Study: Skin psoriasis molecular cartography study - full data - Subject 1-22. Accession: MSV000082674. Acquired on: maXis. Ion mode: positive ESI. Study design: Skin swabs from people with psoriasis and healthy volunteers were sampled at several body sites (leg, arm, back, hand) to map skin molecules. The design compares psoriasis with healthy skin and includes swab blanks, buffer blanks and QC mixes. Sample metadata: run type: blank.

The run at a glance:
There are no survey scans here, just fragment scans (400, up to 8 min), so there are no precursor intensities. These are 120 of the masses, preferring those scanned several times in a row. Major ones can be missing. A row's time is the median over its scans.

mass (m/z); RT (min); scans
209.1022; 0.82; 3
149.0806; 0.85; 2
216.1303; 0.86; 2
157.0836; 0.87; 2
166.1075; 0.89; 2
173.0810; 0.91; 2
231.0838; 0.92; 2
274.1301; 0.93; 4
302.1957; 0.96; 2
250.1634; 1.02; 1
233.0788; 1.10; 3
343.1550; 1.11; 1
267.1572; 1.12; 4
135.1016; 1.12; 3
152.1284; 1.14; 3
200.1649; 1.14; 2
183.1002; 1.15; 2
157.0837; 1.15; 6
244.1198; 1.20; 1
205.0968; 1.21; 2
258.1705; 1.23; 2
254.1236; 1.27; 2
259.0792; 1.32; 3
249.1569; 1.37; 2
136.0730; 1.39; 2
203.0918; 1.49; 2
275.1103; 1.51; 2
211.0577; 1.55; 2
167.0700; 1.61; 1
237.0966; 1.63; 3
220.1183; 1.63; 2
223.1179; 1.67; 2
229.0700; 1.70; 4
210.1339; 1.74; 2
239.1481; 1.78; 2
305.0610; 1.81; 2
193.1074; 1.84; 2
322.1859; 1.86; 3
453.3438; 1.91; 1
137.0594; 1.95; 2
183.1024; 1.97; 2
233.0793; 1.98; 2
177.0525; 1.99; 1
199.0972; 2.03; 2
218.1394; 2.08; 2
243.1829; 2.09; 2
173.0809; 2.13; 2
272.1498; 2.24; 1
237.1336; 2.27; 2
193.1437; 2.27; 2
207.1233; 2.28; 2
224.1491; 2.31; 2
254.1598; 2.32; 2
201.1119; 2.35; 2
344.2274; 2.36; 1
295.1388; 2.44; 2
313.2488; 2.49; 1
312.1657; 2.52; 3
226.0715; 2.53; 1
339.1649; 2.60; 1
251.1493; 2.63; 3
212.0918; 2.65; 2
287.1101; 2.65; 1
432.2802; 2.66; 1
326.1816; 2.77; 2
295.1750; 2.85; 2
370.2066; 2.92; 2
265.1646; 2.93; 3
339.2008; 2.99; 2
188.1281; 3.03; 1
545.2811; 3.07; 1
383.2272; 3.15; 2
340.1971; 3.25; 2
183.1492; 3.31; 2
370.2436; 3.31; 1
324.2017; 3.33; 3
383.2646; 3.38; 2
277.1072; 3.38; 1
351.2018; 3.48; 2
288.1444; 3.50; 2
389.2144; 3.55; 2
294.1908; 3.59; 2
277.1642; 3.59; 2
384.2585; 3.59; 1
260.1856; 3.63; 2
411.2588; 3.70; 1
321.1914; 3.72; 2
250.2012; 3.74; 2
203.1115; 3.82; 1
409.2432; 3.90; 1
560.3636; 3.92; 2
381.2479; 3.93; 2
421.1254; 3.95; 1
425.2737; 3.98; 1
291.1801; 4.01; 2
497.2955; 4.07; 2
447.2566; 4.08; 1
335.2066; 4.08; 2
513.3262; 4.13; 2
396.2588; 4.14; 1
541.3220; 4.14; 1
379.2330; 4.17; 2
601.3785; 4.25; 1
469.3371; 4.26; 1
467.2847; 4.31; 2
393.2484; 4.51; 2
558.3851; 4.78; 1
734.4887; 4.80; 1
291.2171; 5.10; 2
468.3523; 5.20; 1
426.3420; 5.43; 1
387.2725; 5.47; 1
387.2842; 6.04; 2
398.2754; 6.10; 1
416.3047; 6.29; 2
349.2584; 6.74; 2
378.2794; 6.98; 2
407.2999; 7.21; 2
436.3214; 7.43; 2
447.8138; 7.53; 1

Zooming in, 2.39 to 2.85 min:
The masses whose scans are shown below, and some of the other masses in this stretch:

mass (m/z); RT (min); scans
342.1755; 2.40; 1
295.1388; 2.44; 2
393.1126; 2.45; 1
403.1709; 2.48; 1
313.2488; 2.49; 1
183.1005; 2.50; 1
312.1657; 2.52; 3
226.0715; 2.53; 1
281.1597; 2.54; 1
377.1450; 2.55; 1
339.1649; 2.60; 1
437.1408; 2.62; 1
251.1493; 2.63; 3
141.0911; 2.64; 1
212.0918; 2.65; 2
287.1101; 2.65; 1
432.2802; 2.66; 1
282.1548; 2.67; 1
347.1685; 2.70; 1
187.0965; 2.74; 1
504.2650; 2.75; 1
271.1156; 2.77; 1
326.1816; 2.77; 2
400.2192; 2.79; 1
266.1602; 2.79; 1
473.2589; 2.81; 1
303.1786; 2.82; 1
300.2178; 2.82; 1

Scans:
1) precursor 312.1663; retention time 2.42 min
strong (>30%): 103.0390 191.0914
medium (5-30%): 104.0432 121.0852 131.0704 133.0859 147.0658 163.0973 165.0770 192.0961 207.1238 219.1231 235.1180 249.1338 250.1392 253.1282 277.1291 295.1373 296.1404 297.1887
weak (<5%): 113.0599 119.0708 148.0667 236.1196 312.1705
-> Ion C12H26NO8+, likely [M+NH4]+ of C12H22O8; structure open.
Candidates for C12H22O8 [M+NH4]+, with the chance of each: O=CCOCCOCCOCCOCCOCC(=O)O 0.30; CC(=O)OCCOCCOCCOCCOCC(=O)O 0.07; not listed 0.63

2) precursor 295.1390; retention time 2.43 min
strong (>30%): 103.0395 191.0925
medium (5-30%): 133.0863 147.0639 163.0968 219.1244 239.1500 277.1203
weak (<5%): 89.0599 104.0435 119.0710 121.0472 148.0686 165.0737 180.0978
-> Appears at about the same time as scan 1, and together they fit one molecule, C12H22O8, as [M+NH4]+ there and [M+H]+ here. That would make the ion C12H23O8+.

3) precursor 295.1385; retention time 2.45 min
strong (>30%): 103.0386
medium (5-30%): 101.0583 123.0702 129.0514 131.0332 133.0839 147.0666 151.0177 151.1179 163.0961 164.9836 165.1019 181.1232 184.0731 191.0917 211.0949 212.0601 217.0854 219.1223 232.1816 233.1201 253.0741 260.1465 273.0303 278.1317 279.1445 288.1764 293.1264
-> Comes out with scan 1, and the two masses fit one molecule, C12H22O8, as [M+NH4]+ there and [M+H]+ here. So this ion is probably C12H23O8+.

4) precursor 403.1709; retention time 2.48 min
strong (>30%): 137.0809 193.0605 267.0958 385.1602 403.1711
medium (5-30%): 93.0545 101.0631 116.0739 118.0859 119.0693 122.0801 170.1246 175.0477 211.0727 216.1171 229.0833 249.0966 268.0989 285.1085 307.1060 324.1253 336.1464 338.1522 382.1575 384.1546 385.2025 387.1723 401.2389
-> Precursor loses H2O to 385.1602. Low-mass fragments fit 122.0801 C4H12NO3+, 119.0693 C5H11O3+, 118.0859 C5H12NO2+, 93.0545 C3H9O3+. No confident formula. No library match.

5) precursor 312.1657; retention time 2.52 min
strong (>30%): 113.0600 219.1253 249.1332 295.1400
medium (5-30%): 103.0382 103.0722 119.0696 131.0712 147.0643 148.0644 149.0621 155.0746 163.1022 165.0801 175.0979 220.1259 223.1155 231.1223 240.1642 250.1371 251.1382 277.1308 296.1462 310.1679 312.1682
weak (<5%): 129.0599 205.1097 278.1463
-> Precursor loses NH3 to 295.1400. Ion C12H26NO8+, likely [M+NH4]+ of C12H22O8; structure open. This scan alone may not settle the call.
Candidates for C12H22O8 [M+NH4]+, with the chance of each: O=CCOCCOCCOCCOCCOCC(=O)O 0.24; CC(=O)OCCOCCOCCOCCOCC(=O)O 0.05; not listed 0.71

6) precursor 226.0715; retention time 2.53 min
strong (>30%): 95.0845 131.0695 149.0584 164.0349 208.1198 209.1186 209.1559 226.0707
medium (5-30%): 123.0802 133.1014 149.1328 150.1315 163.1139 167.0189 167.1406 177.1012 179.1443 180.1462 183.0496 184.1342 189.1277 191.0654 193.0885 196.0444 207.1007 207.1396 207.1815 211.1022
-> No confident formula. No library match.

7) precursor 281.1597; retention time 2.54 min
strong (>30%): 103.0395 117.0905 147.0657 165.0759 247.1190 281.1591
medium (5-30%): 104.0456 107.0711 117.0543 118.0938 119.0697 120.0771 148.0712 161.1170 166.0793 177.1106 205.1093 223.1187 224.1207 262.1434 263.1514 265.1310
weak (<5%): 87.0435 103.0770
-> Peaks explained: 247.1190 C11H19O6+, 165.0759 C6H13O5+, 147.0657 C6H11O4+, 119.0697 C5H11O3+, 117.0905 C6H13O2+, 103.0395 C4H7O3+. Ion C12H25O7+, likely [M+H]+ of C12H24O7; structure open.

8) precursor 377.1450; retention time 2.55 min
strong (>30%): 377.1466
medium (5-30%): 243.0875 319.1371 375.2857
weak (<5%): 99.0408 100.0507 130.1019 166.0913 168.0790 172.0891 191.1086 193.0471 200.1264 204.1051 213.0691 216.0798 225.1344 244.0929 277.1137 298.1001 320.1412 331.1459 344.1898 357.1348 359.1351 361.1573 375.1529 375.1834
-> Peaks explained: 359.1351 C17H19N4O5+, 216.0798 C16H10N+, 100.0507 C3H6N3O+. [M+H]+ of C17H20N4O6; best candidate, uncertain: Riboflavin, Cc1cc2nc3c(=O)[nH]c(=O)nc-3n(CC(O)C(O)C(O)CO)c2cc1C. Likely class: Pteridines and derivatives.
Candidates for C17H20N4O6 [M+H]+, with the chance of each: Riboflavin, Cc1cc2nc3c(=O)[nH]c(=O)nc-3n(CC(O)C(O)C(O)CO)c2cc1C 0.62; Cc1ccc2c(nc3c(=O)[nH]c(=O)nc-3n2CC(O)C(O)C(O)CO)c1C 0.13; Cc1ccc2nc3c(=O)[nH]c(=O)nc-3n(CC(O)C(O)C(O)CO)c2c1C 0.04; not listed 0.21

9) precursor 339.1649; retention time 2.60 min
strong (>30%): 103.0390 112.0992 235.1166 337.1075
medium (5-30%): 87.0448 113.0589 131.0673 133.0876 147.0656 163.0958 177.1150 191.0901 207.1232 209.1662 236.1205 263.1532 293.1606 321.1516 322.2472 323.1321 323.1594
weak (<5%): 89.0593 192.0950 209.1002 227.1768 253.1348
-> Precursor loses CH2O2 to 293.1606, C5H8O4 to 207.1232. Peaks explained: 235.1166 C10H19O6+, 207.1232 C9H19O5+, 113.0589 C6H9O2+, 103.0390 C4H7O3+. Ion C14H27O9+, likely [M+H]+ of C14H26O9; structure open.

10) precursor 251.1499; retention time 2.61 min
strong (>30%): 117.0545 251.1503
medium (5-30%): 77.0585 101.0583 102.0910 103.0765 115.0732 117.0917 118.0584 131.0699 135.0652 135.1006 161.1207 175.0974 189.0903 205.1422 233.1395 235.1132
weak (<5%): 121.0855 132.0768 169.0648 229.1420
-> Ion C11H23O6+, likely [M+H]+ of C11H22O6; structure open. This scan alone may not settle the call.

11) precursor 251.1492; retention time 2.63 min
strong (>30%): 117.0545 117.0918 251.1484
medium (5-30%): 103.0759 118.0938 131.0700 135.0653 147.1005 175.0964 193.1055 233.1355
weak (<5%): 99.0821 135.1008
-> Peaks explained: 193.1055 C8H17O5+, 175.0964 C8H15O4+, 135.0653 C5H11O4+, 131.0700 C6H11O3+, 117.0918 C6H13O2+, 117.0545 C5H9O3+. Ion C11H23O6+, likely [M+H]+ of C11H22O6; structure open.

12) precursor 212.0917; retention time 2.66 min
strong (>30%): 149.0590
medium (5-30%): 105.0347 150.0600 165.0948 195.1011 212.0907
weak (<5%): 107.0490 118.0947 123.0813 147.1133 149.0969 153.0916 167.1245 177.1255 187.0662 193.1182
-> Fragment formulas: 153.0916 C9H13O2+, 149.0590 C9H9O2+, 123.0813 C8H11O+, 107.0490 C7H7O+. Composition C10H14NO4+; not identified further.

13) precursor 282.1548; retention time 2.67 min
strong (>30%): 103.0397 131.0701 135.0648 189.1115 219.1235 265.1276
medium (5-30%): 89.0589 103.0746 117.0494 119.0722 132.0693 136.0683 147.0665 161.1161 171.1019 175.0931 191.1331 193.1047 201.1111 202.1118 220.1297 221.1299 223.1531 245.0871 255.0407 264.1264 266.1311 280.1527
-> Precursor loses NH3 to 265.1276. Candidate ion formulas, none certain: C11H24NO7+ 0.83. Assuming C11H24NO7+: fragments: 219.1235 C10H19O5+, 135.0648 C5H11O4+, 131.0701 C6H11O3+. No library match.

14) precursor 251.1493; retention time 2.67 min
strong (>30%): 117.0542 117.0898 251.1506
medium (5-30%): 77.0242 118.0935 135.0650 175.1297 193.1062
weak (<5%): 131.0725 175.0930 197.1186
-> Assigned product ions: 193.1062 C8H17O5+, 135.0650 C5H11O4+, 117.0898 C6H13O2+, 117.0542 C5H9O3+. Ion C11H23O6+, likely [M+H]+ of C11H22O6; structure open.

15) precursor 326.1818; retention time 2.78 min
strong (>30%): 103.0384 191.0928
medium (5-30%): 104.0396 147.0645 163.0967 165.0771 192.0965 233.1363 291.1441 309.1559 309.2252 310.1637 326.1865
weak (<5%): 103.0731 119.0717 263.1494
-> Precursor loses NH3 to 309.1559, H2O + NH3 to 291.1441. Low-mass fragments fit 103.0384 C4H7O3+. Candidate ion formulas, none certain: C13H28NO8+ 0.32. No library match.

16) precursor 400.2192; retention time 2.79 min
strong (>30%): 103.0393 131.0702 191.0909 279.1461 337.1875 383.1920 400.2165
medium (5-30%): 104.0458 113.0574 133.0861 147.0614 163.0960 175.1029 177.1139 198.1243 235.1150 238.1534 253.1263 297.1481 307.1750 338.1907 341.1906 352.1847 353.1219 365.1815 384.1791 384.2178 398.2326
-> Precursor loses NH3 to 383.1920, H2O + NH3 to 365.1815. Fragments: 337.1875 C15H29O8+, 191.0909 C8H15O5+, 103.0393 C4H7O3+. Ion formula probably C16H34NO10+.

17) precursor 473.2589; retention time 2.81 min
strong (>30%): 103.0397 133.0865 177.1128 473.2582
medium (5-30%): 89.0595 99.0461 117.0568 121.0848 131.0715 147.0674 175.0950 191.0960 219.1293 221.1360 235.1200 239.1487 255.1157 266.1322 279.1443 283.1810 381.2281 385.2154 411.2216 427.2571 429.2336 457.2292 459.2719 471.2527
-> Assigned ions: 411.2216 C18H35O10+, 279.1443 C12H23O7+, 177.1128 C8H17O4+, 133.0865 C6H13O3+, 103.0397 C4H7O3+, 89.0595 C4H9O2+. Composition C20H41O12+; not identified further.

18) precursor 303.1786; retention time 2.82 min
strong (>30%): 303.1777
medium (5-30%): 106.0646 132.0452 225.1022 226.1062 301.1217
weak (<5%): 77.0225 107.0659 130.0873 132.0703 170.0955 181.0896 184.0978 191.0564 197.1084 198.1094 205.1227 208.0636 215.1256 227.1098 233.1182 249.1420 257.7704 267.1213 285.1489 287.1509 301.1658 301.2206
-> Low-mass fragments fit 130.0873 C6H12NO2+, 106.0646 C7H8N+, 77.0225 C2H5O3+. No confident formula. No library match.

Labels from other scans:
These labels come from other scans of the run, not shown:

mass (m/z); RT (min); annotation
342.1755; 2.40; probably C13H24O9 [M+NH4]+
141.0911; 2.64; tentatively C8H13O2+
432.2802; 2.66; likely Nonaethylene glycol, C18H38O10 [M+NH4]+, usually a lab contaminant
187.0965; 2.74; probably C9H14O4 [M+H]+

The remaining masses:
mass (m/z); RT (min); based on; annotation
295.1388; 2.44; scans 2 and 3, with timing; probably [M+H]+ of the molecule that gives 312.1657 (C12H22O8)
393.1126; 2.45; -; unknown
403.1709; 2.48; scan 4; unknown
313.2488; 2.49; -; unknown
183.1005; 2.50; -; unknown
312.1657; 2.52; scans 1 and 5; probably C12H22O8 [M+NH4]+
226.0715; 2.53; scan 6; unknown
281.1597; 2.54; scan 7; probably C12H24O7 [M+H]+
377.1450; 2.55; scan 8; tentatively Riboflavin, C17H20N4O6 [M+H]+
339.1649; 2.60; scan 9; probably C14H26O9 [M+H]+
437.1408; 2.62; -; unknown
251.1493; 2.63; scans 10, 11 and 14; probably C11H22O6 [M+H]+, in a PEG-type series, so probably a contaminant
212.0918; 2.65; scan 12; C10H14NO4+
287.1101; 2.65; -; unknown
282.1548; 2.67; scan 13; unknown
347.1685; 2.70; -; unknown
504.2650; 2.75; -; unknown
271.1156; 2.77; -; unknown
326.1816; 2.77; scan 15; unknown
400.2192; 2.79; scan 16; tentatively C16H34NO10+
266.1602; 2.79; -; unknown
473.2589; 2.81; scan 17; C20H41O12+
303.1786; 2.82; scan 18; unknown
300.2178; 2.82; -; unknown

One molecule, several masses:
- At 2.52 min, 2 masses probably come from one molecule, C12H22O8: 312.1657 [M+NH4]+ and 295.1388 [M+H]+.